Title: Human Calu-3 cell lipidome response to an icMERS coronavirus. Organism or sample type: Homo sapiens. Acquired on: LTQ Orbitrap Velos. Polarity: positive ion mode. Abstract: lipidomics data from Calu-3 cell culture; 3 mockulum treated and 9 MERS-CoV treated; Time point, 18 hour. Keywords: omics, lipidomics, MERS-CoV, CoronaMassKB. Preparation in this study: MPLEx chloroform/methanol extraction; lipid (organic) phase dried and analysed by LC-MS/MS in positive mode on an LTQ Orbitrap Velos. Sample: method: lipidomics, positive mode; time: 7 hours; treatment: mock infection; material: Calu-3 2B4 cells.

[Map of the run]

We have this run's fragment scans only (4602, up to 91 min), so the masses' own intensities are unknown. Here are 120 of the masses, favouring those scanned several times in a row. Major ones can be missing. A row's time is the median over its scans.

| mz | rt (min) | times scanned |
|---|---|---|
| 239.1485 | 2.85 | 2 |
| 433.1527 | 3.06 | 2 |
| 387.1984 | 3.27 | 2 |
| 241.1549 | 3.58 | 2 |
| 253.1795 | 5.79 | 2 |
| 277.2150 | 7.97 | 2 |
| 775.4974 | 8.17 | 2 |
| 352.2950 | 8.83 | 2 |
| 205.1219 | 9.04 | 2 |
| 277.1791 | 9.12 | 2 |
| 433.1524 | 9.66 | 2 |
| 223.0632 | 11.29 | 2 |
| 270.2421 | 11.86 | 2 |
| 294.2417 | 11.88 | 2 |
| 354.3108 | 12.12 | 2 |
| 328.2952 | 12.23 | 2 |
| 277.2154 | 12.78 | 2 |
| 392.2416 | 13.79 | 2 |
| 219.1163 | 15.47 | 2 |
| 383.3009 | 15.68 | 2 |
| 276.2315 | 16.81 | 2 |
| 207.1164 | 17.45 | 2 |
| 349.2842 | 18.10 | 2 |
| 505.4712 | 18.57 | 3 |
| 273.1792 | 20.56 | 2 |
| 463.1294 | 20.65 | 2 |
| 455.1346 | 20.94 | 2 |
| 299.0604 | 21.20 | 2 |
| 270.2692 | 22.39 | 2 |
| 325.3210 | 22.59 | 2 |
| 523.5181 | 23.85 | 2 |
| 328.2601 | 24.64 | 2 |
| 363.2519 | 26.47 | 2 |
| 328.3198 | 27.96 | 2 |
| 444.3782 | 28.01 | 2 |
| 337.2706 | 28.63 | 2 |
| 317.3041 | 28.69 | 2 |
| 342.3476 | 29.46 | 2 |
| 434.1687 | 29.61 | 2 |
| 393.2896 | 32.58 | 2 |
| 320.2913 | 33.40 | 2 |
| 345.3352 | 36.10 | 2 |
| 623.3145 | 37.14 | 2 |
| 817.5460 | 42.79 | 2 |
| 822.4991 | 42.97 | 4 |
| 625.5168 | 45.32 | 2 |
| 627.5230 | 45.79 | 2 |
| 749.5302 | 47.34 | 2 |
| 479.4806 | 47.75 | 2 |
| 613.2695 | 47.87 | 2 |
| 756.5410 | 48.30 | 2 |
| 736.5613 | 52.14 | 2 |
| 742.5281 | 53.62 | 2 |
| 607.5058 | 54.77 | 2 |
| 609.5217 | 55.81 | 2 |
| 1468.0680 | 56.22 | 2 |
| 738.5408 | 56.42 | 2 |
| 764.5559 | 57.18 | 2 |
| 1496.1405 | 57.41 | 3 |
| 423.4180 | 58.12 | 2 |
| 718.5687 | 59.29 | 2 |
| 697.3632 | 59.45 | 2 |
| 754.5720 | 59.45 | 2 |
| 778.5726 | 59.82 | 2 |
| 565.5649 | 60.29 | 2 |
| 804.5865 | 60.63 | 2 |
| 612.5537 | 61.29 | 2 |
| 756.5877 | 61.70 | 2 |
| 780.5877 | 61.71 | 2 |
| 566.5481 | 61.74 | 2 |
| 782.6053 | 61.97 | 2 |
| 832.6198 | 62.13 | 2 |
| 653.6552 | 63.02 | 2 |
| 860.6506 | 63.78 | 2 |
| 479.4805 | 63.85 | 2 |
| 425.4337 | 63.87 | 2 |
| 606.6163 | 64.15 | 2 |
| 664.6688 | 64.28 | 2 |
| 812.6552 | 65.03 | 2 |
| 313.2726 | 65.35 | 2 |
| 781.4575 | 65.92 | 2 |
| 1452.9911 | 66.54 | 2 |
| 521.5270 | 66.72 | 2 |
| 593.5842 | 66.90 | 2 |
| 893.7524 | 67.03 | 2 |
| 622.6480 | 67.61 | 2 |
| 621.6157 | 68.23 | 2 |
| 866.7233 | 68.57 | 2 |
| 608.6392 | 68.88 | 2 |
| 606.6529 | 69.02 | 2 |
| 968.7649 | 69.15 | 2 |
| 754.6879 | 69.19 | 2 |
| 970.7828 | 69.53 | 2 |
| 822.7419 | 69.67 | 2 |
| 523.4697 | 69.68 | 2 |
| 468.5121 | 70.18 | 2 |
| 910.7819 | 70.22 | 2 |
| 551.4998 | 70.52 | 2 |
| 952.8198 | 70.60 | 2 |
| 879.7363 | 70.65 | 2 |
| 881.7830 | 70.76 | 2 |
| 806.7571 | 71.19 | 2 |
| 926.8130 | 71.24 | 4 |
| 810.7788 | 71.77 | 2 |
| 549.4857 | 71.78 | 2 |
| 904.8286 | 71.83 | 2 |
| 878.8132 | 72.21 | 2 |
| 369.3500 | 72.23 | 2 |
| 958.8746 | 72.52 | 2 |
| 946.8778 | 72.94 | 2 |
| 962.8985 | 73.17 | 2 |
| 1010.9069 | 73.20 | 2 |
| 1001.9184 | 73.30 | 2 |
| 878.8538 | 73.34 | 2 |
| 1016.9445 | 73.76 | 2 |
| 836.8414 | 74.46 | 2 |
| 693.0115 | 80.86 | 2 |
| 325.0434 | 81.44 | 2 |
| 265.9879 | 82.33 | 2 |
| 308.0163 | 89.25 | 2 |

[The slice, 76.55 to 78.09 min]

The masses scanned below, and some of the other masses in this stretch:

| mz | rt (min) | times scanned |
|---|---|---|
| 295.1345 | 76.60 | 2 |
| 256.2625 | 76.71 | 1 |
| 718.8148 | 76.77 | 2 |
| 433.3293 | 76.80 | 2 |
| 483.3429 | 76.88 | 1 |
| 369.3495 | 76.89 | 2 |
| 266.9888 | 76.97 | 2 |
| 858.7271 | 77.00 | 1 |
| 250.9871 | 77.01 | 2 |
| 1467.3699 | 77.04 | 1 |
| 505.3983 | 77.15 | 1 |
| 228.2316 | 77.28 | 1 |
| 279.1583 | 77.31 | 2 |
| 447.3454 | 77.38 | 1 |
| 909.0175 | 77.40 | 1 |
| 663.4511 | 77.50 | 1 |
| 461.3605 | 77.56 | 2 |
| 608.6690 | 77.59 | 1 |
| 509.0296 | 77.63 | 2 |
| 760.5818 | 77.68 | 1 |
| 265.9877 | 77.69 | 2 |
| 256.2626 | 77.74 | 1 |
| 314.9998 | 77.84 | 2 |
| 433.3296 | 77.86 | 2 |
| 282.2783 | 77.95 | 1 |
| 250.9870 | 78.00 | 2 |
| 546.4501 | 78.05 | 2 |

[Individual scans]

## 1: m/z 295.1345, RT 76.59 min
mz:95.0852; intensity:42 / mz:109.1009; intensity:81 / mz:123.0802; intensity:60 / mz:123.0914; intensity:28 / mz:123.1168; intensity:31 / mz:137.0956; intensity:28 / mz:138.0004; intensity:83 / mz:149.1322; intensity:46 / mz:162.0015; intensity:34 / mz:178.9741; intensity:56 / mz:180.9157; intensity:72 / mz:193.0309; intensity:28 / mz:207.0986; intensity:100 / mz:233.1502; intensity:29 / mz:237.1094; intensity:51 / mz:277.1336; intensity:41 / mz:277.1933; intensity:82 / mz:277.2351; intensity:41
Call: Low-mass fragments fit 149.1322 C11H17+, 123.1168 C9H15+, 109.1009 C8H13+, 95.0852 C7H11+. No formula scored well. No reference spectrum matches.

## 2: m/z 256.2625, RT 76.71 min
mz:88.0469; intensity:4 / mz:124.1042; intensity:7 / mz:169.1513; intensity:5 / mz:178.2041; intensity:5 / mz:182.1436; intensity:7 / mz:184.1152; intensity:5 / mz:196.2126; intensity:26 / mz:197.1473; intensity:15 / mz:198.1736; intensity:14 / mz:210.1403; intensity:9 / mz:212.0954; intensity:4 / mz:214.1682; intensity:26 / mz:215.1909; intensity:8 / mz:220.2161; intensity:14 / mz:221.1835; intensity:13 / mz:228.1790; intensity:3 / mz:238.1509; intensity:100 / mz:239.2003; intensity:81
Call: Ion formula probably C16H34NO+. A better scan would help confirm this. Some main peaks are unassigned, so the spectrum may be mixed.

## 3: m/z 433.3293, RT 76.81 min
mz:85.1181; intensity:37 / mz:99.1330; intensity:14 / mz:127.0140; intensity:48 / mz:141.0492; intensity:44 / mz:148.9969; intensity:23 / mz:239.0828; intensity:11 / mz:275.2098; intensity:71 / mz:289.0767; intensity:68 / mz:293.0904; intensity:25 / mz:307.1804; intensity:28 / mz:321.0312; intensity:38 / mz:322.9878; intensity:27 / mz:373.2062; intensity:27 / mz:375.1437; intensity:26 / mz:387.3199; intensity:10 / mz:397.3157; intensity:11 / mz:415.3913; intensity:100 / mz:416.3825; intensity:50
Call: Ion formula probably C27H45O4+. A better scan would help confirm this. Some main peaks are unassigned, so the spectrum may be mixed.

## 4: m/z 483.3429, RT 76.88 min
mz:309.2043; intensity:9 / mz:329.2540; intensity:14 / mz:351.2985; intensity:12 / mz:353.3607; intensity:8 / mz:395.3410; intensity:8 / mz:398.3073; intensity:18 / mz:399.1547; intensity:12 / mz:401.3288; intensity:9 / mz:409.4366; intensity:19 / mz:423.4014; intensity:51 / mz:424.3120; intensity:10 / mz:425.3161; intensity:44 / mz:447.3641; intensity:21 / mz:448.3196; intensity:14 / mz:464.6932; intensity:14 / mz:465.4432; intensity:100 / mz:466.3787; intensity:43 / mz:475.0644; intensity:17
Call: Ion formula probably C29H48NaO4+. This ion alone may not settle the call.

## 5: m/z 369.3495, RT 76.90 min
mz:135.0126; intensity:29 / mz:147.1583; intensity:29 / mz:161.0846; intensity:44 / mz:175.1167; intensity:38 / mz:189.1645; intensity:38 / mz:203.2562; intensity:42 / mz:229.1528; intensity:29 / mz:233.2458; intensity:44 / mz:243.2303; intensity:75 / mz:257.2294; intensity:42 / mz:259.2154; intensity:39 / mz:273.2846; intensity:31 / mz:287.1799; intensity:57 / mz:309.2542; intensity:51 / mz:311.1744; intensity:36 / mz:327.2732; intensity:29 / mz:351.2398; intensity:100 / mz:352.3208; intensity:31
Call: The ion is C27H45+. A better scan would help confirm this. Some main peaks are unassigned, so the spectrum may be mixed.

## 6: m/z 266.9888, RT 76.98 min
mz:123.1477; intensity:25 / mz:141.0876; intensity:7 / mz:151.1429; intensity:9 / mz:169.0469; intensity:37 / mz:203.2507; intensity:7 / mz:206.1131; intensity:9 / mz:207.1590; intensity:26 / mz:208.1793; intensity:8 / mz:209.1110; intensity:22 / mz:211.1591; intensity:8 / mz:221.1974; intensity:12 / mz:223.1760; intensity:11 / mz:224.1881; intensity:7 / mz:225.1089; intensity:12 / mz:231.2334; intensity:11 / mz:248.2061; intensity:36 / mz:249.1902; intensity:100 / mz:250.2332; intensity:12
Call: Reads as inorganic or metal-containing ion. A better scan would help confirm this. Confidence 0.78.

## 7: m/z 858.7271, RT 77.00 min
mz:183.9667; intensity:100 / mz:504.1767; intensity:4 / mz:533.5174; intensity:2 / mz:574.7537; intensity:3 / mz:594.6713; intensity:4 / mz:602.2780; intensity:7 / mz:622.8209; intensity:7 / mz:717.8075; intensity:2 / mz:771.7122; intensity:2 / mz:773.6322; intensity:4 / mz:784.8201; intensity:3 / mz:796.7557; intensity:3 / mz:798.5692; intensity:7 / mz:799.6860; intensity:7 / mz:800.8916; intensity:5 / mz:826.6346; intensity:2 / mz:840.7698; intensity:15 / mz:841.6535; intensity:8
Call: Ion formula probably C50H101NO7P+. This ion alone may not settle the call. Some main peaks are unassigned, so the spectrum may be mixed.

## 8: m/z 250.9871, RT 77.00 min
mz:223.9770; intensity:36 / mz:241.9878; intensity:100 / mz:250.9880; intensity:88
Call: Reads as inorganic or metal-containing ion. Confidence 0.80.

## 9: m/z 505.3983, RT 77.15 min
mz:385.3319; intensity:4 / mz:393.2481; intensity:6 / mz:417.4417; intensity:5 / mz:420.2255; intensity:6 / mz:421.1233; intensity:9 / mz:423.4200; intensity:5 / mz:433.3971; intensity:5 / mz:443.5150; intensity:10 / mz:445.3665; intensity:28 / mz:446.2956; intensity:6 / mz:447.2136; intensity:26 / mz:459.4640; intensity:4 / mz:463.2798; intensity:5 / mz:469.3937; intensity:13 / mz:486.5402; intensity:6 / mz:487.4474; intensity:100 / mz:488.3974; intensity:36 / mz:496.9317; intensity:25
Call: Ion formula probably C30H53N2O4+. A better scan would help confirm this.

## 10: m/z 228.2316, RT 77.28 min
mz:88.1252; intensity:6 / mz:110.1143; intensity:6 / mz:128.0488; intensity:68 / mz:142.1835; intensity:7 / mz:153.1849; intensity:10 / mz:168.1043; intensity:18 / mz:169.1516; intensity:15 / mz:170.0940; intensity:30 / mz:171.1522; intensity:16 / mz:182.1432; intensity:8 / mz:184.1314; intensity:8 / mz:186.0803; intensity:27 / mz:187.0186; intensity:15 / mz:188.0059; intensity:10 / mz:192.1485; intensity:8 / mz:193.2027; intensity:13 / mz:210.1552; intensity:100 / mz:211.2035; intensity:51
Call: Ion formula probably C14H30NO+. Some main peaks are unassigned, so the spectrum may be mixed.

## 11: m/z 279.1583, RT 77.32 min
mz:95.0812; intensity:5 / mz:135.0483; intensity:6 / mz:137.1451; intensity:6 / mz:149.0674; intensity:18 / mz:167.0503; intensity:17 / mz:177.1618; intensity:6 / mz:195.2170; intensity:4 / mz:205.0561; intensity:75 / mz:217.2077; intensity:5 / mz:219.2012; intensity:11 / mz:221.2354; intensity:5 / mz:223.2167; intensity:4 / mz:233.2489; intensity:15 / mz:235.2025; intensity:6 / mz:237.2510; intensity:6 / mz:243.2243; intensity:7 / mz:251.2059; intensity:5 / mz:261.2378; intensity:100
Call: The ion is C16H23O4+. A better scan would help confirm this. Some main peaks are unassigned, so the spectrum may be mixed.

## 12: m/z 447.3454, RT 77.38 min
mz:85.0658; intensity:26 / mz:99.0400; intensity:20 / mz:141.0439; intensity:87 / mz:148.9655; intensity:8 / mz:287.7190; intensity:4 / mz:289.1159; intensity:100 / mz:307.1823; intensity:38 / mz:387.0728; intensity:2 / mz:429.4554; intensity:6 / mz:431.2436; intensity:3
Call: Ion formula probably C28H47O4+. A better scan would help confirm this. Some main peaks are unassigned, so the spectrum may be mixed.

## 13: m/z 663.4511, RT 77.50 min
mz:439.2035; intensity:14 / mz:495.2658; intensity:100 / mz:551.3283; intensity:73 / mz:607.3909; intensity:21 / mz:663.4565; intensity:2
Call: Tentatively Tris(2,4-di-tert-butylphenyl)phosphate, CC(C)(C)c1ccc(OP(=O)(Oc2ccc(C(C)(C)C)cc2C(C)(C)C)Oc2ccc(C(C)(C)C)cc2C(C)(C)C)c(C(C)(C)C)c1 (C42H63O4P, [M+H]+). Confidence 0.54. Class: Organic phosphoric acids and derivatives.
Chance of each structure for C42H63O4P [M+H]+: Tris(2,4-di-tert-butylphenyl)phosphate, CC(C)(C)c1ccc(OP(=O)(Oc2ccc(C(C)(C)C)cc2C(C)(C)C)Oc2ccc(C(C)(C)C)cc2C(C)(C)C)c(C(C)(C)C)c1, p=0.54 | tris(3,5-ditert-butylphenyl) phosphate, CC(C)(C)c1cc(OP(=O)(Oc2cc(C(C)(C)C)cc(C(C)(C)C)c2)Oc2cc(C(C)(C)C)cc(C(C)(C)C)c2)cc(C(C)(C)C)c1, p=0.04 | something else, p=0.42
Fragment ions: 663.4565 C42H64O4P+ precursor | 607.3909 C38H56O4P+ (loss of C4H8) | 551.3283 C34H48O4P+ | 495.2658 C30H40O4P+ | 439.2035 C26H32O4P+

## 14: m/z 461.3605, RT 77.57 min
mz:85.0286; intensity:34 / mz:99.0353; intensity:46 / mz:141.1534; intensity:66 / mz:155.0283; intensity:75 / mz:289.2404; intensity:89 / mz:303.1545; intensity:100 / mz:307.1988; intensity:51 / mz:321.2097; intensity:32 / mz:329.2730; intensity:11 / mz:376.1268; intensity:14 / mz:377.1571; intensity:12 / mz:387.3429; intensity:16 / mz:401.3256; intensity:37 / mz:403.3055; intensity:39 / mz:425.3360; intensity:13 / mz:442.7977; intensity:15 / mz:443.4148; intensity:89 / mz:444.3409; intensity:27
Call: Ion formula probably C29H49O4+. A better scan would help confirm this. Some main peaks are unassigned, so the spectrum may be mixed.

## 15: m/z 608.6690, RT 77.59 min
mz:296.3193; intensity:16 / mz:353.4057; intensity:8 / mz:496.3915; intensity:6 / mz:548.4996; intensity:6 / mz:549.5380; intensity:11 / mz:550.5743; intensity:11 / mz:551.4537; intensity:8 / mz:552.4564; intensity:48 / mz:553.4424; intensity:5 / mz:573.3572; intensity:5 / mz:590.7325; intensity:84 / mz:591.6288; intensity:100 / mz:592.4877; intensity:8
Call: Ion formula probably C41H86NO+.

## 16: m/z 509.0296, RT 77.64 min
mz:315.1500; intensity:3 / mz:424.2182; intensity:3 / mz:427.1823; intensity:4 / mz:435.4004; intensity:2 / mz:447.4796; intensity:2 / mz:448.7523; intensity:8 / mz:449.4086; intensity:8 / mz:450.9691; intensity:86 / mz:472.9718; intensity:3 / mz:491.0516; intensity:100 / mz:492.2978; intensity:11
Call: Reads as inorganic or metal-containing ion. A better scan would help confirm this. Confidence 0.78.

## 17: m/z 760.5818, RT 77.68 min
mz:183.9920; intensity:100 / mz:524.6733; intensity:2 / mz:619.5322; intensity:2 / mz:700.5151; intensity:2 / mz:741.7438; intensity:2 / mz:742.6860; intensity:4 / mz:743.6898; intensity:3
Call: A weak lead: PC 34:1, C42H83NO8P, [M]+. A better scan would help confirm this. Confidence 0.52.
Fragment ions: 183.9920 C7H5O4P+•

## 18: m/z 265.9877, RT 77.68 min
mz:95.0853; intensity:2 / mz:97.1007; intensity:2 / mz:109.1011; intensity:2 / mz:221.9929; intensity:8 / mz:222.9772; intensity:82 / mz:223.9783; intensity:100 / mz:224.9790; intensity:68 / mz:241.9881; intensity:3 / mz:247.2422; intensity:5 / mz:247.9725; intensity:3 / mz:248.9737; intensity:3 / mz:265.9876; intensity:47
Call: Reads as inorganic or metal-containing ion. Confidence 0.80.

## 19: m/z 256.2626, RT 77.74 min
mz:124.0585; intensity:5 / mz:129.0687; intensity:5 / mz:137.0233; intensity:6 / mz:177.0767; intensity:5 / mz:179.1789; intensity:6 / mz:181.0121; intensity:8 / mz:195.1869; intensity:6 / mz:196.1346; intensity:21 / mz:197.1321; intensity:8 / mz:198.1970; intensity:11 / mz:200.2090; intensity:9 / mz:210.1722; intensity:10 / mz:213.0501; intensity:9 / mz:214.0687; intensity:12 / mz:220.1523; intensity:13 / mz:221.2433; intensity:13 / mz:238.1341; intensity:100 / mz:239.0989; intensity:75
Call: Ion formula probably C16H34NO+. A better scan would help confirm this. Some main peaks are unassigned, so the spectrum may be mixed.

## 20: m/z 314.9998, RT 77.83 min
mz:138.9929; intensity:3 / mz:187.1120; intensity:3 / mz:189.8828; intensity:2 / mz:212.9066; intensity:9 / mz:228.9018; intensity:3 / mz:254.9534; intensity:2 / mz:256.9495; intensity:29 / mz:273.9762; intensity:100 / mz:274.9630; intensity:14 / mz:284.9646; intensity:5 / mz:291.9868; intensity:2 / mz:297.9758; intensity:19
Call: Reads as inorganic or metal-containing ion. Confidence 0.80.

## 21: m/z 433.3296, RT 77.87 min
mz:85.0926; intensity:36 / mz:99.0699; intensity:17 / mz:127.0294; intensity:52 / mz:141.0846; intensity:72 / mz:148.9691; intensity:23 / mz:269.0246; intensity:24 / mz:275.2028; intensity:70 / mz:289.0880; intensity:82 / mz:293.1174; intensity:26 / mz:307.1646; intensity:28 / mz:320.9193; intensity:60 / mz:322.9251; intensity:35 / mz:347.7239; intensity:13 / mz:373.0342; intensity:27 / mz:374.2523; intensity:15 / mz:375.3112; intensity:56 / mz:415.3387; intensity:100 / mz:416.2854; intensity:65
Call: Ion formula probably C27H45O4+. Some main peaks are unassigned, so the spectrum may be mixed.

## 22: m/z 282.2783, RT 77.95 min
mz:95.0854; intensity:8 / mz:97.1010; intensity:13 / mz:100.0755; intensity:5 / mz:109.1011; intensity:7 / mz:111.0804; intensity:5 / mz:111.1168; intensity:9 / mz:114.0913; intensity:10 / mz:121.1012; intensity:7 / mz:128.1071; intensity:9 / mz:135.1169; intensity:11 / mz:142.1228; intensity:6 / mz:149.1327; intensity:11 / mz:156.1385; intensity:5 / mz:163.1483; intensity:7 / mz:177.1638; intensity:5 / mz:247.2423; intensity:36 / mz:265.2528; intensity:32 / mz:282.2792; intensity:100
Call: A weak lead: FA 18:1 amide, C18H35NO, [M+H]+. Confidence 0.61.
Fragment ions: 282.2792 C18H36NO+ precursor | 265.2528 C18H33O+ (loss of NH3) | 247.2423 C18H31+ (loss of H2O + NH3) | 156.1385 C9H18NO+ | 149.1327 C11H17+ | 142.1228 C8H16NO+ | 135.1169 C10H15+ | 128.1071 C7H14NO+ | 121.1012 C9H13+ | 114.0913 C6H12NO+ | 111.1168 C8H15+ | 111.0804 C7H11O+ | 109.1011 C8H13+ | 100.0755 C5H10NO+ | 97.1010 C7H13+ | 95.0854 C7H11+

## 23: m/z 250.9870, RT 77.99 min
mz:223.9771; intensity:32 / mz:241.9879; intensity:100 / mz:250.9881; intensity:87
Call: Reads as inorganic or metal-containing ion. Confidence 0.80.

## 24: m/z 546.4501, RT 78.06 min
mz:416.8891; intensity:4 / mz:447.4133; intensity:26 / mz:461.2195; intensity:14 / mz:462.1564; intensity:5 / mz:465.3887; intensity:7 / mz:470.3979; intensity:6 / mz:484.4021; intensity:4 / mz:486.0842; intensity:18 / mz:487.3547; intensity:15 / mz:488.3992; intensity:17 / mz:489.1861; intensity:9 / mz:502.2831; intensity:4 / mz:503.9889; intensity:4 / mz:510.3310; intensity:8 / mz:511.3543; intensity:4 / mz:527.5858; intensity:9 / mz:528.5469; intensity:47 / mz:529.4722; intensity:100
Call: Ion formula probably C34H60NO4+. A better scan would help confirm this. Some main peaks are unassigned, so the spectrum may be mixed.

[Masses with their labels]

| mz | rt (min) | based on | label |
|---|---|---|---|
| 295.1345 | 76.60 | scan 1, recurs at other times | unknown (perhaps background, or a peak's tail) |
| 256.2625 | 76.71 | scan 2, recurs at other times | tentatively C16H34NO+ (the spectrum may be mixed) (perhaps background, or a peak's tail) |
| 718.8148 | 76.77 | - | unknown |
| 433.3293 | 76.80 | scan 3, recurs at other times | tentatively C27H45O4+ (the spectrum may be mixed) (perhaps background, or a peak's tail) |
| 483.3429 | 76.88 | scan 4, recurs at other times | tentatively C29H48NaO4+ (perhaps background, or a peak's tail) |
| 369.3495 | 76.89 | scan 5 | probably C27H45+ (the spectrum may be mixed) |
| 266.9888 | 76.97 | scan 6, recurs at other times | probably an inorganic or metal-containing ion (perhaps background, or a peak's tail) |
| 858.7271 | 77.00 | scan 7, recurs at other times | tentatively C50H101NO7P+ (the spectrum may be mixed) (perhaps background, or a peak's tail) |
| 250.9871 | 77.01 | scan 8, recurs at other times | probably an inorganic or metal-containing ion (perhaps background, or a peak's tail) |
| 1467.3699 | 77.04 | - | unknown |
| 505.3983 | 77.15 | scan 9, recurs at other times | tentatively C30H53N2O4+ (perhaps background, or a peak's tail) |
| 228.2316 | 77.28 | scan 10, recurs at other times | tentatively C14H30NO+ (the spectrum may be mixed) (perhaps background, or a peak's tail) |
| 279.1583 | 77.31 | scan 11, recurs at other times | probably C16H23O4+ (the spectrum may be mixed) (perhaps background, or a peak's tail) |
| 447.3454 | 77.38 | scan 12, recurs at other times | tentatively C28H47O4+ (the spectrum may be mixed) (perhaps background, or a peak's tail) |
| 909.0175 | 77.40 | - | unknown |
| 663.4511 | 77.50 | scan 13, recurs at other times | tentatively Tris(2,4-di-tert-butylphenyl)phosphate, C42H63O4P [M+H]+, usually a lab contaminant (perhaps background, or a peak's tail) |
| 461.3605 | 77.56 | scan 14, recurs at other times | tentatively C29H49O4+ (the spectrum may be mixed) (perhaps background, or a peak's tail) |
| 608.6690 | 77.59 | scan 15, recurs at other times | tentatively C41H86NO+ (perhaps background, or a peak's tail) |
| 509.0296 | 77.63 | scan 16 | probably an inorganic or metal-containing ion |
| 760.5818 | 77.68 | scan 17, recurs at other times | tentatively PC 34:1, C42H83NO8P [M]+ (perhaps background, or a peak's tail) |
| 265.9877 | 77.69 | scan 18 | probably an inorganic or metal-containing ion |
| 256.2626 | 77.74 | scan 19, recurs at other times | tentatively C16H34NO+ (the spectrum may be mixed) (perhaps background, or a peak's tail) |
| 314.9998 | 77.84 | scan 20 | probably an inorganic or metal-containing ion |
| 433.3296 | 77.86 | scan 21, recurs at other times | tentatively C27H45O4+ (the spectrum may be mixed) (perhaps background, or a peak's tail) |
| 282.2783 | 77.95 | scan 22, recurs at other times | tentatively FA 18:1 amide, C18H35NO [M+H]+, usually a lab contaminant (perhaps background, or a peak's tail) |
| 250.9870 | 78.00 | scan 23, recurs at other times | probably an inorganic or metal-containing ion (perhaps background, or a peak's tail) |
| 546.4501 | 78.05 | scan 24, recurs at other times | tentatively C34H60NO4+ (the spectrum may be mixed) (perhaps background, or a peak's tail) |